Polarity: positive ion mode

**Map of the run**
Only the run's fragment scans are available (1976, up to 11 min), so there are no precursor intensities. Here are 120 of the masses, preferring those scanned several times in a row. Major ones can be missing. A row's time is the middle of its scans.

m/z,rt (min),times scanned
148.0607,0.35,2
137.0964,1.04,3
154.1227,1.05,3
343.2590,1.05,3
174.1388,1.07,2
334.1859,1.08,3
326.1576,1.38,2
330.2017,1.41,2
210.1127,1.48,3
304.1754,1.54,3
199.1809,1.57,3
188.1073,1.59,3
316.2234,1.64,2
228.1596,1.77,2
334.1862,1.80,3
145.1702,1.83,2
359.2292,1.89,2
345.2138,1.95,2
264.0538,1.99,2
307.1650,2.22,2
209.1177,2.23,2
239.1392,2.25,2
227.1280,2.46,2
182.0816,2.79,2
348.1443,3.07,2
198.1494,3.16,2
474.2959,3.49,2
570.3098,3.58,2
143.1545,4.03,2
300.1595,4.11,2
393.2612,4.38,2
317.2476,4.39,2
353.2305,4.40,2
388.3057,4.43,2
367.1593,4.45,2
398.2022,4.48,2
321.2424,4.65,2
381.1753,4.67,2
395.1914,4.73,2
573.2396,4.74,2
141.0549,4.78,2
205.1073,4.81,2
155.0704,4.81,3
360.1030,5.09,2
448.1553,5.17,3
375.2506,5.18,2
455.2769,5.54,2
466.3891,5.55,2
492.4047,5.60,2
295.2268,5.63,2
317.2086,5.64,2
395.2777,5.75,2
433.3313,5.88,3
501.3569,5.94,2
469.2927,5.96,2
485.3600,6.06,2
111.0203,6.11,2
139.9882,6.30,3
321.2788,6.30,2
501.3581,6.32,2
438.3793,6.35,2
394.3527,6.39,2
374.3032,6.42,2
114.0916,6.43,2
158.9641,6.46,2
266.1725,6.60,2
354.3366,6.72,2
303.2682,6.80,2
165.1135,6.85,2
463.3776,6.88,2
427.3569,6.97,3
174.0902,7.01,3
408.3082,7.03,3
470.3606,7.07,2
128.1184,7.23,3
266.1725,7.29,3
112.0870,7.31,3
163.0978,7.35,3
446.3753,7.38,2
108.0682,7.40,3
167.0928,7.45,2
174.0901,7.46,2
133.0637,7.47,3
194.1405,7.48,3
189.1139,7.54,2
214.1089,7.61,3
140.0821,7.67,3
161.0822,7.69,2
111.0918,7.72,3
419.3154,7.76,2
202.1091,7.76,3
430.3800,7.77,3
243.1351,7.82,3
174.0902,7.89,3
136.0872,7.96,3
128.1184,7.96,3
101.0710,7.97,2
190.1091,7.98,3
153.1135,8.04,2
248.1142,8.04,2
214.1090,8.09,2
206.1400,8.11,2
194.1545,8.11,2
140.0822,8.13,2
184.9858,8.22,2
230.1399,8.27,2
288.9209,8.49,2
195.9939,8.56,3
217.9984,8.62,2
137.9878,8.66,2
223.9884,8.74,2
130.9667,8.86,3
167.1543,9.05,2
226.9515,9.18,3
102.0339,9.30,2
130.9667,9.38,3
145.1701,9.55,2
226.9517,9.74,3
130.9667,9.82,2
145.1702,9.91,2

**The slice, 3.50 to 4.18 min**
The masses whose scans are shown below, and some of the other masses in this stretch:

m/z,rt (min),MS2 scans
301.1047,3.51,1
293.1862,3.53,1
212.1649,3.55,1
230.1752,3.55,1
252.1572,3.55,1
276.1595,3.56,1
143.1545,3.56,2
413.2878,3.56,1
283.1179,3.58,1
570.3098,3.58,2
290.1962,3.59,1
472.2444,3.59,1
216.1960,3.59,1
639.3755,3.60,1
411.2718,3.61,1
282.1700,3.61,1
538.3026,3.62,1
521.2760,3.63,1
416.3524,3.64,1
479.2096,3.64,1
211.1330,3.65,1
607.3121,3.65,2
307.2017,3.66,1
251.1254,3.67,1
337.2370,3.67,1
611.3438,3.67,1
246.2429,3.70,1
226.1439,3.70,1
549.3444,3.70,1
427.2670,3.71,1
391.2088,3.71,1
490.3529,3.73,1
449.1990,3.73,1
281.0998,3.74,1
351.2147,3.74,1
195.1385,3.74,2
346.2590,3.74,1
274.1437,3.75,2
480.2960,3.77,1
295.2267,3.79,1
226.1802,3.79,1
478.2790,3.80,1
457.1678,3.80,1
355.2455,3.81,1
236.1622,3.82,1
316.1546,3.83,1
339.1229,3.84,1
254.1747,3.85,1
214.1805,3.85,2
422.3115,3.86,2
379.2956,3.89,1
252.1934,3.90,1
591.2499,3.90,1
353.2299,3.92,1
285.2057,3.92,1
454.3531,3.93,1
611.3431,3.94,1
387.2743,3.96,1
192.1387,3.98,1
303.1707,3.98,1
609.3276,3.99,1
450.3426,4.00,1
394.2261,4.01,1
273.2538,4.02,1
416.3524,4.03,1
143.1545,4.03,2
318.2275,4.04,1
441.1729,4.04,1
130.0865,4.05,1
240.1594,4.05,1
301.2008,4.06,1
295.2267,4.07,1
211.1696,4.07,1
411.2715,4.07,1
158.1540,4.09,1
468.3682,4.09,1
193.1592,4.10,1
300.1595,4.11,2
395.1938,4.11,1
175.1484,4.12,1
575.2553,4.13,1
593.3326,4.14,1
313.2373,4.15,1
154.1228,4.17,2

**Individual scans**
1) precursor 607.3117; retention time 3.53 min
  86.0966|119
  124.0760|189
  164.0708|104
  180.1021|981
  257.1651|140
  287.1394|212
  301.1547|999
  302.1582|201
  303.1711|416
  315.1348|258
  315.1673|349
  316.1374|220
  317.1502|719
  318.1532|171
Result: Likely formula C33H42N4O7 ([M+H]+, ion C33H43N4O7+). Estimated probability 0.72.
Peaks: 86.0966 C5H12N+; 124.0760 C7H10NO+; 164.0708 C9H10NO2+; 180.1021 C10H14NO2+; 257.1651 C16H21N2O+; 287.1394 C16H19N2O3+; 301.1547 C17H21N2O3+; 303.1711 C17H23N2O3+; 315.1348 C17H19N2O4+; 315.1673 C13H23N4O5+; 316.1374 C12H20N4O6+•; 317.1502 C17H21N2O4+

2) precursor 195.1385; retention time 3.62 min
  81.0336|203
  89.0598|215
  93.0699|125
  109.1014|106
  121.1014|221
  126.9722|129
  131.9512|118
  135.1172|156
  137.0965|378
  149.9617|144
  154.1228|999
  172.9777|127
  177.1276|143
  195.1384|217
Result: Ion formula C12H19O2+; adduct and structure open. Estimated probability 0.99.
Peaks: 81.0336 C5H5O+ (C7H14O lost); 93.0699 C7H9+ (C5H10O2 lost); 109.1014 C8H13+ (C4H6O2 lost); 121.1014 C9H13+ (C3H6O2 lost); 135.1172 C10H15+ (C2H4O2 lost); 137.0965 C9H13O+ (C3H6O lost); 177.1276 C12H17O+ (H2O lost); 195.1384 C12H19O2+ precursor

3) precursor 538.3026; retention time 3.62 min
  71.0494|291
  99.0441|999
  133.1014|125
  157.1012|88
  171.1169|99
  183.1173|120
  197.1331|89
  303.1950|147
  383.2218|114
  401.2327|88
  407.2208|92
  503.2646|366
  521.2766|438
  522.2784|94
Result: Likely formula C28H40O9 ([M+NH4]+, ion C28H44NO9+). Estimated probability 0.77.
Peaks: 71.0494 C4H7O+; 99.0441 C5H7O2+; 133.1014 C10H13+; 157.1012 C12H13+; 171.1169 C13H15+; 183.1173 C14H15+; 197.1331 C15H17+; 303.1950 C19H27O3+; 401.2327 C24H33O5+ (C4H11NO4 lost); 503.2646 C28H39O8+ (H2O + NH3 lost); 521.2766 C28H41O9+ (NH3 lost)

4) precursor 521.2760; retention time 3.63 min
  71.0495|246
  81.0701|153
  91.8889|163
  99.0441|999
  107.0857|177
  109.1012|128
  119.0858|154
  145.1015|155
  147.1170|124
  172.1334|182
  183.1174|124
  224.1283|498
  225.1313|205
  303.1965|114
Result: Elutes with scan 3, and the two masses fit one molecule, C28H40O9, as [M+NH4]+ there and [M+H]+ here. The ion is then C28H41O9+.
Peaks: 71.0495 C4H7O+; 81.0701 C6H9+; 99.0441 C5H7O2+; 107.0857 C8H11+; 109.1012 C8H13+; 119.0858 C9H11+; 145.1015 C11H13+; 147.1170 C11H15+; 183.1174 C14H15+; 303.1965 C19H27O3+

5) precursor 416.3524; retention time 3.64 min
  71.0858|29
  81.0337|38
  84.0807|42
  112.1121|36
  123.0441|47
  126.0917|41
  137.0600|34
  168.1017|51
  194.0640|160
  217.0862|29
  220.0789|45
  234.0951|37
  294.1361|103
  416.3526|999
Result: Ion formula probably C27H46NO2+.

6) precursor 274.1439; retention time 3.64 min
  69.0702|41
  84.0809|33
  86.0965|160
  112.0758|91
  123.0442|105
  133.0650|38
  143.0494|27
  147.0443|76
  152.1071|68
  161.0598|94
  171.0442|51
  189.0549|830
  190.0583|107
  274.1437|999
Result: Tentatively O=C(C=CC=Cc1ccc(O)c(O)c1)N1CCCCC1 (C16H19NO3, [M+H]+). Estimated probability 0.66.
Ranked candidates for C16H19NO3 [M+H]+: O=C(C=CC=Cc1ccc(O)c(O)c1)N1CCCCC1 0.66; none of these 0.34
Peaks: 69.0702 C5H9+; 86.0965 C5H12N+ (C11H8O3 lost); 112.0758 C6H10NO+ (C10H10O2 lost); 123.0442 C7H7O2+ (C9H13NO lost); 133.0650 C9H9O+ (C7H11NO2 lost); 147.0443 C9H7O2+ (C7H13NO lost); 152.1071 C9H14NO+ (C7H6O2 lost); 161.0598 C10H9O2+ (C6H11NO lost); 171.0442 C11H7O2+ (C5H13NO lost); 189.0549 C11H9O3+ (C5H11N lost); 274.1437 C16H20NO3+ precursor

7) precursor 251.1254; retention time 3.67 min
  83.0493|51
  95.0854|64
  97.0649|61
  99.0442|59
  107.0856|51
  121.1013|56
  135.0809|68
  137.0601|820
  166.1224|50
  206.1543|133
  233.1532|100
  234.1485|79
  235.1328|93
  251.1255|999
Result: Ion formula probably C12H20NaO4+. This scan alone may not settle the call. Estimated probability 0.89.
Peaks: 83.0493 C5H7O+ (C7H13NaO3 lost); 95.0854 C7H11+ (C5H9NaO4 lost); 97.0649 C6H9O+ (C6H11NaO3 lost); 99.0442 C5H7O2+ (C7H13NaO2 lost); 107.0856 C8H11+ (C4H9NaO4 lost); 121.1013 C9H13+ (C3H7NaO4 lost); 135.0809 C9H11O+; 137.0601 C8H9O2+; 251.1255 C12H20NaO4+ precursor

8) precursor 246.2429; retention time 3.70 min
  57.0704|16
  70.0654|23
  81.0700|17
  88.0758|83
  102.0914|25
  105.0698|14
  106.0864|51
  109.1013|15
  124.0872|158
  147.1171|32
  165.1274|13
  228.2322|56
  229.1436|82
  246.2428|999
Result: Ion formula C14H32NO2+; adduct and structure open.

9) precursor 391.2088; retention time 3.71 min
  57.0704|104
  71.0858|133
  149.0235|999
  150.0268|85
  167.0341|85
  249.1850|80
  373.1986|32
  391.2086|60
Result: Low-mass fragments fit 71.0858 C5H11+, 57.0704 C4H9+. Formula candidates: C20H32NaO6+ 0.20. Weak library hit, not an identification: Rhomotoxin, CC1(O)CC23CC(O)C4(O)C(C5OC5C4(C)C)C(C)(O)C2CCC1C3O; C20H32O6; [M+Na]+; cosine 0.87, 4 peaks.

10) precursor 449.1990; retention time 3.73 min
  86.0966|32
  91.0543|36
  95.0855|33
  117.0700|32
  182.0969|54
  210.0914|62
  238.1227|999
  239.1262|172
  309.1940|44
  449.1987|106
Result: Likely NC(=O)C(CCN1CCC(O)(c2ccc(Cl)cc2)CC1)(c1ccccc1)c1ccccc1 (C27H29ClN2O2, [M+H]+). Estimated probability 0.76.
Ranked candidates for C27H29ClN2O2 [M+H]+: NC(=O)C(CCN1CCC(O)(c2ccc(Cl)cc2)CC1)(c1ccccc1)c1ccccc1 0.76; none of these 0.24
Peaks: 182.0969 C13H12N+; 210.0914 C14H12NO+ (piece *C(C(N)=O)(c1ccccc1)c1ccccc1); 238.1227 C16H16NO+ (piece *CCC(C(N)=O)(c1ccccc1)c1ccccc1); 449.1987 C27H30ClN2O2+ precursor

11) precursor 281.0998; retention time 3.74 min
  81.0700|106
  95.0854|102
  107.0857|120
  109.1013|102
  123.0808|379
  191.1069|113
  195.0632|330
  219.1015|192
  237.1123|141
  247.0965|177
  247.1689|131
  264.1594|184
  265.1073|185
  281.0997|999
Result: Low-mass fragments fit 123.0808 C8H11O+, 109.1013 C8H13+, 107.0857 C8H11+, 95.0854 C7H11+, 81.0700 C6H9+. Formula: undetermined. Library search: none.

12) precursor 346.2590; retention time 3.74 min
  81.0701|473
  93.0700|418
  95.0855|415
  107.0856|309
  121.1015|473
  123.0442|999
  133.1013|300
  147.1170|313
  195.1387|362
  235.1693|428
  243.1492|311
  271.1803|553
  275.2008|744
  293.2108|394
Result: Ion formula probably C18H36NO5+. Estimated probability 0.52.
Peaks: 81.0701 C6H9+; 93.0700 C7H9+; 95.0855 C7H11+; 107.0856 C8H11+; 121.1015 C9H13+; 123.0442 C7H7O2+; 133.1013 C10H13+; 147.1170 C11H15+; 235.1693 C15H23O2+; 275.2008 C18H27O2+; 293.2108 C18H29O3+ (2 H2O + NH3 lost)

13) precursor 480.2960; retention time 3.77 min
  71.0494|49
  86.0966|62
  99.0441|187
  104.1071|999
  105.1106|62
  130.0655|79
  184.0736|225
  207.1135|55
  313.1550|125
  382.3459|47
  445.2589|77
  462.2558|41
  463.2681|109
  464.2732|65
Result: Ion formula C26H42NO7+; adduct and structure open. This scan alone may not settle the call. Estimated probability 0.95.
Peaks: 71.0494 C4H7O+; 99.0441 C5H7O2+; 445.2589 C26H37O6+ (H2O + NH3 lost)

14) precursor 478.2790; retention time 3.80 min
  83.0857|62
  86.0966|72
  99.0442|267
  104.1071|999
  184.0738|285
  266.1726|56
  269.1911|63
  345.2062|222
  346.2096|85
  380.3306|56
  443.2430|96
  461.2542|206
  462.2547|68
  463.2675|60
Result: Low-mass fragments fit 104.1071 C5H14NO+, 99.0442 C5H7O2+, 86.0966 C5H12N+, 83.0857 C6H11+. Formula candidates: C26H40NO7+ 0.29. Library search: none.

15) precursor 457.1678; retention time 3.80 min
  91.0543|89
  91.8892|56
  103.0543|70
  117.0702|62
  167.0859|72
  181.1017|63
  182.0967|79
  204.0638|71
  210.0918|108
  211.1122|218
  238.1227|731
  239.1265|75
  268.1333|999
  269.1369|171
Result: Low-mass fragments fit 167.0859 C13H11+, 117.0702 C9H9+, 103.0543 C8H7+, 91.0543 C7H7+. Formula: undetermined. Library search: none.

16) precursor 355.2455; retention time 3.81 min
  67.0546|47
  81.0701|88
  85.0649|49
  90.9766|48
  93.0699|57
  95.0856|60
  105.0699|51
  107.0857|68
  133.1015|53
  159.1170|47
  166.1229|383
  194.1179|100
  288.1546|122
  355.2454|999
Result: Likely formula C18H36O5 ([M+Na]+, ion C18H36NaO5+). This ion alone may not settle the call. Estimated probability 0.92.
Peaks: 67.0546 C5H7+; 81.0701 C6H9+; 85.0649 C5H9O+; 93.0699 C7H9+; 95.0856 C7H11+; 105.0699 C8H9+; 107.0857 C8H11+; 133.1015 C10H13+; 159.1170 C12H15+; 355.2454 C18H36NaO5+ precursor

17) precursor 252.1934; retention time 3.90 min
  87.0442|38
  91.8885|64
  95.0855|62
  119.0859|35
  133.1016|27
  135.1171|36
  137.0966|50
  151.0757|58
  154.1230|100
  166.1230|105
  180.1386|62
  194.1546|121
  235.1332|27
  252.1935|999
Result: Ion formula C13H27NNaO2+; adduct and structure open. This ion alone may not settle the call.

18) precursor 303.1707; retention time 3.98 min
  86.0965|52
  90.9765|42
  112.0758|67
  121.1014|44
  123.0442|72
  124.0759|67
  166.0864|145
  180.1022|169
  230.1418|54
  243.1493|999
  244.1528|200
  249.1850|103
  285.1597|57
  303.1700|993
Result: Ion formula C17H23N2O3+; adduct and structure open. Possibly formed in the source. Estimated probability 0.99.
Peaks: 86.0965 C5H12N+; 112.0758 C6H10NO+ (C11H13NO2 lost); 121.1014 C9H13+ (C8H10N2O3 lost); 123.0442 C7H7O2+ (C10H16N2O lost); 124.0759 C7H10NO+ (C10H13NO2 lost); 166.0864 C9H12NO2+ (C8H11NO lost); 180.1022 C10H14NO2+ (C7H9NO lost); 243.1493 C15H19N2O+ (C2H4O2 lost); 285.1597 C17H21N2O2+ (H2O lost); 303.1700 C17H23N2O3+ precursor

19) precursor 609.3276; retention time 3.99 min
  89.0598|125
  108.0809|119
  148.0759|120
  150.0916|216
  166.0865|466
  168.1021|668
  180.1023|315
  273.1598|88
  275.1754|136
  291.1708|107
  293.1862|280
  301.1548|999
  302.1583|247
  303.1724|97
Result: Likely formula C33H44N4O7 ([M+H]+, ion C33H45N4O7+). Estimated probability 0.93.
Peaks: 108.0809 C7H10N+; 148.0759 C9H10NO+; 150.0916 C9H12NO+; 166.0865 C9H12NO2+; 168.1021 C9H14NO2+; 180.1023 C10H14NO2+; 273.1598 C16H21N2O2+; 275.1754 C16H23N2O2+; 291.1708 C16H23N2O3+; 293.1862 C16H25N2O3+; 301.1548 C17H21N2O3+

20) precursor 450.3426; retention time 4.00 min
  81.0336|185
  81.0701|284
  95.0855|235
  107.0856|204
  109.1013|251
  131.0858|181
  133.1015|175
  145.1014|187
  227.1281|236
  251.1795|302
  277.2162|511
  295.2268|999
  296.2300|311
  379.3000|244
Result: Low-mass fragments fit 145.1014 C11H13+, 133.1015 C10H13+, 131.0858 C10H11+, 109.1013 C8H13+, 107.0856 C8H11+, 95.0855 C7H11+, 81.0701 C6H9+, 81.0336 C5H5O+. Formula: undetermined. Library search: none.

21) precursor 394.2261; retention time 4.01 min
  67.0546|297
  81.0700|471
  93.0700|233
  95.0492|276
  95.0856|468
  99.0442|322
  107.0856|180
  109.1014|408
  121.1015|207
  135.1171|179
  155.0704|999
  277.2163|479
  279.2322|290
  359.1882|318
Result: Likely formula C18H32O6S ([M+NH4]+, ion C18H36NO6S+). Estimated probability 0.87.
Peaks: 67.0546 C5H7+; 81.0700 C6H9+; 93.0700 C7H9+; 95.0492 C6H7O+; 95.0856 C7H11+; 99.0442 C5H7O2+; 107.0856 C8H11+; 109.1014 C8H13+; 121.1015 C9H13+; 135.1171 C10H15+; 155.0704 C8H11O3+; 359.1882 C18H31O5S+ (H2O + NH3 lost)

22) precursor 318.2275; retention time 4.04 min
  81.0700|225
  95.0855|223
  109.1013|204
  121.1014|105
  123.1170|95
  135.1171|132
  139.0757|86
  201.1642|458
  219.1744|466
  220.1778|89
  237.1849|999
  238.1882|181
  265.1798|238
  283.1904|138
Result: Ion formula C16H32NO5+; adduct and structure open. Estimated probability 1.00.
Peaks: 81.0700 C6H9+; 95.0855 C7H11+; 109.1013 C8H13+; 121.1014 C9H13+; 123.1170 C9H15+ (C7H17NO5 lost); 135.1171 C10H15+; 139.0757 C8H11O2+; 201.1642 C15H21+; 219.1744 C15H23O+; 237.1849 C15H25O2+; 265.1798 C16H25O3+ (2 H2O + NH3 lost); 283.1904 C16H27O4+ (H2O + NH3 lost)

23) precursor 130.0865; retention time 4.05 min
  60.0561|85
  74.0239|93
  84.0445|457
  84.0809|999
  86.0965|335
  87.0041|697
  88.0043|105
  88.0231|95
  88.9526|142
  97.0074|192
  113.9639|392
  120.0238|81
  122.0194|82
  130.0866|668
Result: Likely formula C6H11NO2 ([M+H]+, ion C6H12NO2+). Estimated probability 0.74.
Ranked candidates for C6H11NO2 [M+H]+: Pipecolic acid, O=C(O)C1CCCCN1 0.06; 2-imino-3-methylpentanoic acid, CCC(C)C(=N)C(=O)O 0.05; 2-iminohexanoic acid, CCCCC(=N)C(=O)O 0.05; none of these 0.84
Peaks: 74.0239 C2H4NO2+ (C4H8 lost); 84.0445 C4H6NO+ (C2H6O lost); 84.0809 C5H10N+ (CH2O2 lost); 86.0965 C5H12N+ (CO2 lost); 130.0866 C6H12NO2+ precursor

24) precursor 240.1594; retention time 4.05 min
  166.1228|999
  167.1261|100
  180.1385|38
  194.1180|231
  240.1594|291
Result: Likely formula C13H21NO3 ([M+H]+, ion C13H22NO3+). Estimated probability 0.94.
Ranked candidates for C13H21NO3 [M+H]+: ethyl 2-(3-oxo-2-azaspiro[4.5]decan-2-yl)acetate, CCOC(=O)CN1CC2(CCCCC2)CC1=O 0.11; none of these 0.89
Peaks: 166.1228 C10H16NO+ (C3H6O2 lost); 194.1180 C11H16NO2+ (C2H6O lost); 240.1594 C13H22NO3+ precursor

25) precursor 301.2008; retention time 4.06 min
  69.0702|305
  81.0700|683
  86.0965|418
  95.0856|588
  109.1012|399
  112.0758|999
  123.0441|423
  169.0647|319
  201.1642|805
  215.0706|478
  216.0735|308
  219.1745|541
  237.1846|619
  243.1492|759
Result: Precursor loses CH2O2 + H2O to 237.1846. Low-mass fragments fit 112.0758 C6H10NO+, 109.1012 C8H13+, 95.0856 C7H11+, 86.0965 C5H12N+, 81.0700 C6H9+, 69.0702 C5H9+. Formula: undetermined. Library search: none.

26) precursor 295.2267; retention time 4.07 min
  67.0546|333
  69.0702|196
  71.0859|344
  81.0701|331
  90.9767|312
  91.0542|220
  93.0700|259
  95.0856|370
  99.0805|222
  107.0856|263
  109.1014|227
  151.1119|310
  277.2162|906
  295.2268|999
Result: Ion formula C18H31O3+; adduct and structure open. Estimated probability 1.00.
Peaks: 67.0546 C5H7+; 69.0702 C5H9+; 71.0859 C5H11+; 81.0701 C6H9+; 91.0542 C7H7+; 93.0700 C7H9+; 95.0856 C7H11+; 99.0805 C6H11O+ (C12H20O2 lost); 107.0856 C8H11+ (C10H20O3 lost); 109.1014 C8H13+ (C10H18O3 lost); 151.1119 C10H15O+ (C8H16O2 lost); 277.2162 C18H29O2+ (H2O lost); 295.2268 C18H31O3+ precursor

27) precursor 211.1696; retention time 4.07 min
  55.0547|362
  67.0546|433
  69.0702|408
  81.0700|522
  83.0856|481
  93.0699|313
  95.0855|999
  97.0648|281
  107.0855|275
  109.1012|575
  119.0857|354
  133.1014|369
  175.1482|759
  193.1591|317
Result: Likely the lipid FA 13:1;O (C13H24O3, [M+H-H2O]+). Estimated probability 0.73.
Peaks: 55.0547 C4H7+ (C9H16O2 lost); 67.0546 C5H7+ (C8H16O2 lost); 69.0702 C5H9+ (C8H14O2 lost); 81.0700 C6H9+ (C7H14O2 lost); 83.0856 C6H11+ (C7H12O2 lost); 93.0699 C7H9+ (C6H14O2 lost); 95.0855 C7H11+ (C6H12O2 lost); 97.0648 C6H9O+ (C7H14O lost); 107.0855 C8H11+ (C5H12O2 lost); 109.1012 C8H13+ (C5H10O2 lost); 133.1014 C10H13+; 175.1482 C13H19+ (2 H2O lost); 193.1591 C13H21O+ (H2O lost)

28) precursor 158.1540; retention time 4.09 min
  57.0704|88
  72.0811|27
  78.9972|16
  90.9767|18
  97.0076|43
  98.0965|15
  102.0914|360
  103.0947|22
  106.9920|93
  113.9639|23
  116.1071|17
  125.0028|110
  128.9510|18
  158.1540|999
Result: Ion formula C9H20NO+; adduct and structure open. Estimated probability 1.00.
Peaks: 57.0704 C4H9+ (C5H11NO lost); 72.0811 C4H10N+ (C5H10O lost); 98.0965 C6H12N+ (C3H8O lost); 102.0914 C5H12NO+ (C4H8 lost); 116.1071 C6H14NO+ (C3H6 lost); 158.1540 C9H20NO+ precursor

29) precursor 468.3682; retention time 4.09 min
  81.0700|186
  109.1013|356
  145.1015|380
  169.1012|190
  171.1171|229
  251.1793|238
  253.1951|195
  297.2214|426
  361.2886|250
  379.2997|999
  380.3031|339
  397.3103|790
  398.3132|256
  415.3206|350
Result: Likely formula C27H46O5 ([M+NH4]+, ion C27H50NO5+). Estimated probability 0.95.
Peaks: 81.0700 C6H9+; 109.1013 C8H13+; 145.1015 C11H13+; 169.1012 C13H13+; 171.1171 C13H15+; 251.1793 C19H23+; 253.1951 C19H25+; 379.2997 C27H39O+; 397.3103 C27H41O2+; 415.3206 C27H43O3+ (2 H2O + NH3 lost)

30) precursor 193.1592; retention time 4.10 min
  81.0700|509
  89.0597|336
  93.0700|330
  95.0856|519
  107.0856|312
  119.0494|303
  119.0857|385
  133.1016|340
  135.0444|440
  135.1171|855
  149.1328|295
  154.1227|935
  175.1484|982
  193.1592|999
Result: Comes out with scan 27, and the two masses fit one molecule, C13H24O3, as [M+H-H2O]+ there and [M+H-2H2O]+ here. So this ion is probably C13H21O+.
Peaks: 81.0700 C6H9+ (C7H12O lost); 93.0700 C7H9+ (C6H12O lost); 95.0856 C7H11+ (C6H10O lost); 107.0856 C8H11+ (C5H10O lost); 119.0857 C9H11+ (C4H10O lost); 133.1016 C10H13+ (C3H8O lost); 135.1171 C10H15+ (C3H6O lost); 149.1328 C11H17+ (C2H4O lost); 175.1484 C13H19+ (H2O lost); 193.1592 C13H21O+ precursor

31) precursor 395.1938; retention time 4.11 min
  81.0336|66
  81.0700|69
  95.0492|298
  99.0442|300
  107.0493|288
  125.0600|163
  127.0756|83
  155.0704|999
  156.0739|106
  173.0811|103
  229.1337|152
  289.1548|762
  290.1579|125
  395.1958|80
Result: Likely formula C23H26N2O4 ([M+H]+, ion C23H27N2O4+). Estimated probability 0.71.
Peaks: 81.0336 C5H5O+; 81.0700 C6H9+; 95.0492 C6H7O+; 99.0442 C5H7O2+; 107.0493 C7H7O+; 125.0600 C7H9O2+; 127.0756 C7H11O2+; 155.0704 C8H11O3+; 173.0811 C8H13O4+; 229.1337 C14H17N2O+ (C9H10O3 lost); 289.1548 C16H21N2O3+ (C7H6O lost); 395.1958 C23H27N2O4+ precursor

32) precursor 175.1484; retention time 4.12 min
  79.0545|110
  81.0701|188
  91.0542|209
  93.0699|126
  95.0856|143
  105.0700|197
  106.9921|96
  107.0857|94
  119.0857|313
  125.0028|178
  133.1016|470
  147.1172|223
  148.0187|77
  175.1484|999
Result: Ion formula C13H19+; adduct and structure open. Possibly formed in the source. Estimated probability 0.99.
Peaks: 79.0545 C6H7+ (C7H12 lost); 81.0701 C6H9+ (C7H10 lost); 91.0542 C7H7+ (C6H12 lost); 93.0699 C7H9+ (C6H10 lost); 95.0856 C7H11+ (C6H8 lost); 105.0700 C8H9+ (C5H10 lost); 107.0857 C8H11+ (C5H8 lost); 119.0857 C9H11+ (C4H8 lost); 133.1016 C10H13+ (C3H6 lost); 147.1172 C11H15+ (C2H4 lost); 175.1484 C13H19+ precursor

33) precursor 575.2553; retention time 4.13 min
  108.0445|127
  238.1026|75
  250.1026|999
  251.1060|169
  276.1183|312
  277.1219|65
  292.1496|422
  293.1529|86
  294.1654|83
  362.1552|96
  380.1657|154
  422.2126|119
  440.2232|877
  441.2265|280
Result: Tentative: para-Hydroxyatorvastatin (C33H35FN2O6, [M+H]+), CC(C)c1c(C(=O)Nc2ccc(O)cc2)c(-c2ccccc2)c(-c2ccc(F)cc2)n1CCC(O)CC(O)CC(=O)O, or a close isomer. The isomer ortho-Hydroxyatorvastatin (CC(C)c1c(C(=O)Nc2ccccc2O)c(-c2ccccc2)c(-c2ccc(F)cc2)n1CCC(O)CC(O)CC(=O)O) fits about as well.
Peaks: 108.0445 C6H6NO+; 238.1026 C16H13FN+; 250.1026 C17H13FN+; 276.1183 C19H15FN+; 292.1496 C20H19FN+; 294.1654 C20H21FN+

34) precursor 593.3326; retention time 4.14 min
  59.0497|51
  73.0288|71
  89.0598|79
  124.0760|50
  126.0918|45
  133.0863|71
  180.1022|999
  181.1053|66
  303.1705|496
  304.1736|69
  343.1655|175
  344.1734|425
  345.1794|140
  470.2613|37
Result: Tentatively Urobilinogen, CCC1=C(C)C(Cc2[nH]c(Cc3[nH]c(CC4NC(=O)C(C)=C4CC)c(C)c3CCC(=O)O)c(CCC(=O)O)c2C)NC1=O (C33H44N4O6, [M+H]+). Estimated probability 0.62. Class: Tetrapyrroles and derivatives.
Ranked candidates for C33H44N4O6 [M+H]+: Urobilinogen, CCC1=C(C)C(Cc2[nH]c(Cc3[nH]c(CC4NC(=O)C(C)=C4CC)c(C)c3CCC(=O)O)c(CCC(=O)O)c2C)NC1=O 0.62; CCC1=C(C)C(Cc2[nH]c(Cc3[nH]c(CC4NC(=O)C(CC)=C4C)c(C)c3CCC(=O)O)c(CCC(=O)O)c2C)NC1=O 0.06; none of these 0.32
Peaks: 59.0497 C3H7O+; 73.0288 C3H5O2+; 124.0760 C7H10NO+; 126.0918 C7H12NO+; 180.1022 C10H14NO2+; 303.1705 C17H23N2O3+; 343.1655 C19H23N2O4+; 344.1734 C19H24N2O4+•

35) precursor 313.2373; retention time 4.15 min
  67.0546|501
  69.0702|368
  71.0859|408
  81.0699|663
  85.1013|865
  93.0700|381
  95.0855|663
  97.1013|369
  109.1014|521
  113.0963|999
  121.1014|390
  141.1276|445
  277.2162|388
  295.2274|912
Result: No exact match. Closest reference: FA 18:1;O2 ([M+H-H2O]+ 297.2424), shifted by +15.9949 (+O). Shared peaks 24, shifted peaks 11. That gives C18H33O4+. Likely change: an extra oxygen (hydroxylated or oxidized form). The formula is firmer than the structure.
Peaks: 67.0546 C5H7+; 69.0702 C5H9+; 71.0859 C5H11+; 81.0699 C6H9+; 85.1013 C6H13+; 93.0700 C7H9+; 95.0855 C7H11+; 97.1013 C7H13+; 109.1014 C8H13+; 113.0963 C7H13O+; 121.1014 C9H13+ (C9H20O4 lost); 277.2162 C18H29O2+ (2 H2O lost); 295.2274 C18H31O3+ (H2O lost)

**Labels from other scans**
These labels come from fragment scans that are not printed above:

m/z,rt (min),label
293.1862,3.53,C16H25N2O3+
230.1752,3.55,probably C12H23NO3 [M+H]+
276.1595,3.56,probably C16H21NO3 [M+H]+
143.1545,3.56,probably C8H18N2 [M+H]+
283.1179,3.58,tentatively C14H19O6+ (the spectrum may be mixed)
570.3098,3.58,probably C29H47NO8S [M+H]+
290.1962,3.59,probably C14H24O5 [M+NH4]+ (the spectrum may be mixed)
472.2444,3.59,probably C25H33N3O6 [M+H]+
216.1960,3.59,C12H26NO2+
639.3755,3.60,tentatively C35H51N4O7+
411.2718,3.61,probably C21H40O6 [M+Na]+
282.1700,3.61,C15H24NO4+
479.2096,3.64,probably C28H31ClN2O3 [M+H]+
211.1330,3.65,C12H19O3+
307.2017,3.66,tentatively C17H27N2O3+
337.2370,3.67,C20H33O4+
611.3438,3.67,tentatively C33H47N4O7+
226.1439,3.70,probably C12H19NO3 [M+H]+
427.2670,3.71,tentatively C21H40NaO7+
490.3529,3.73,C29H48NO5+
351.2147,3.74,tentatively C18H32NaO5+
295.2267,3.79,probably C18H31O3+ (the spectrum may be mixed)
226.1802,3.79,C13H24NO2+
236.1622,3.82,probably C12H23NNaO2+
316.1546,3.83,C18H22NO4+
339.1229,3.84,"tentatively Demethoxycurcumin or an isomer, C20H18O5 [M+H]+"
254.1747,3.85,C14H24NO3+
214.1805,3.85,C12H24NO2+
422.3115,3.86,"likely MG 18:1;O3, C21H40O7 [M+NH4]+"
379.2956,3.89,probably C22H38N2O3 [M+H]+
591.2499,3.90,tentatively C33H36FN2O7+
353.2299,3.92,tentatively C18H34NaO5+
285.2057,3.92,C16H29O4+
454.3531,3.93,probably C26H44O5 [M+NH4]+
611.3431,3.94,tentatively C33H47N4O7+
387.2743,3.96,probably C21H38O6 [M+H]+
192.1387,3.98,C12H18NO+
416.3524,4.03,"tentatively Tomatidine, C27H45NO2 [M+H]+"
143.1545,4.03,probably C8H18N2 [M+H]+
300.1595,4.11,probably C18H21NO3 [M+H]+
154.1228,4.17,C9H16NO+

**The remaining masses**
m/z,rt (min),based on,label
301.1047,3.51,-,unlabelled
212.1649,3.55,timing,probably [M+H-H2O]+ of the molecule that gives 230.1752 (C12H23NO3)
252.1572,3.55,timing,probably [M+Na]+ of the molecule that gives 230.1752 (C12H23NO3)
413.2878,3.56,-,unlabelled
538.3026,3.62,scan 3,probably C28H40O9 [M+NH4]+
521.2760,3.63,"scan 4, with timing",probably [M+H]+ of the molecule that gives 538.3026 (C28H40O9)
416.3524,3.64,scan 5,tentatively C27H46NO2+
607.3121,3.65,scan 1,probably C33H42N4O7 [M+H]+
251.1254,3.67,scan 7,tentatively C12H20NaO4+
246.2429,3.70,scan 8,probably C14H32NO2+
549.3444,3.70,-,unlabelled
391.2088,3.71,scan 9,unlabelled
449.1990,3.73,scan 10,"likely NC(=O)C(CCN1CCC(O)(c2ccc(Cl)cc2)CC1)(c1ccccc1)c1ccccc1, C27H29ClN2O2 [M+H]+"
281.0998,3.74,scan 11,unlabelled
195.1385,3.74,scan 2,C12H19O2+
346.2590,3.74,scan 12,tentatively C18H36NO5+
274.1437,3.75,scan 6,"tentatively O=C(C=CC=Cc1ccc(O)c(O)c1)N1CCCCC1, C16H19NO3 [M+H]+"
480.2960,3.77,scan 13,probably C26H42NO7+
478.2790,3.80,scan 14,unlabelled
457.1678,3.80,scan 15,unlabelled
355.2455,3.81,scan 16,probably C18H36O5 [M+Na]+
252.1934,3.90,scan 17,probably C13H27NNaO2+
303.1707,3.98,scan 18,C17H23N2O3+
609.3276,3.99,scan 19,probably C33H44N4O7 [M+H]+
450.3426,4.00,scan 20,unlabelled
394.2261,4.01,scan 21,probably C18H32O6S [M+NH4]+
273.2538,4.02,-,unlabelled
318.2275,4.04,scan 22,C16H32NO5+
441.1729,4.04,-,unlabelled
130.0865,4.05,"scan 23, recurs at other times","probably C6H11NO2 [M+H]+ (perhaps background, or a peak's tail)"
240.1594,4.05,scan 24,probably C13H21NO3 [M+H]+
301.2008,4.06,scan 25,unlabelled
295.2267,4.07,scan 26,C18H31O3+
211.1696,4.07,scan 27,"likely FA 13:1;O, C13H24O3 [M+H-H2O]+"
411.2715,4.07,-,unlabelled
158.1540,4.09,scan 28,C9H20NO+
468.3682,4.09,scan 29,probably C27H46O5 [M+NH4]+
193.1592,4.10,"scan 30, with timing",probably [M+H-2H2O]+ of the molecule that gives 211.1696 (likely FA 13:1;O)
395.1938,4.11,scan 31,probably C23H26N2O4 [M+H]+
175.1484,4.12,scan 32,C13H19+
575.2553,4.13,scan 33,"tentatively para-Hydroxyatorvastatin or an isomer, C33H35FN2O6 [M+H]+"
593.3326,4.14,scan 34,"tentatively Urobilinogen, C33H44N4O6 [M+H]+"
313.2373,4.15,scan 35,C18H33O4+

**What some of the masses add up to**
- At 3.55 min, 3 masses probably come from one molecule, C12H23NO3: 230.1752 [M+H]+, 252.1572 [M+Na]+ and 212.1649 [M+H-H2O]+.
- At 3.62 min, 2 masses probably come from one molecule, C28H40O9: 538.3026 [M+NH4]+ and 521.2760 [M+H]+.
- At 4.07 min, 2 masses probably come from one molecule, likely FA 13:1;O (C13H24O3): 211.1696 [M+H-H2O]+ and 193.1592 [M+H-2H2O]+.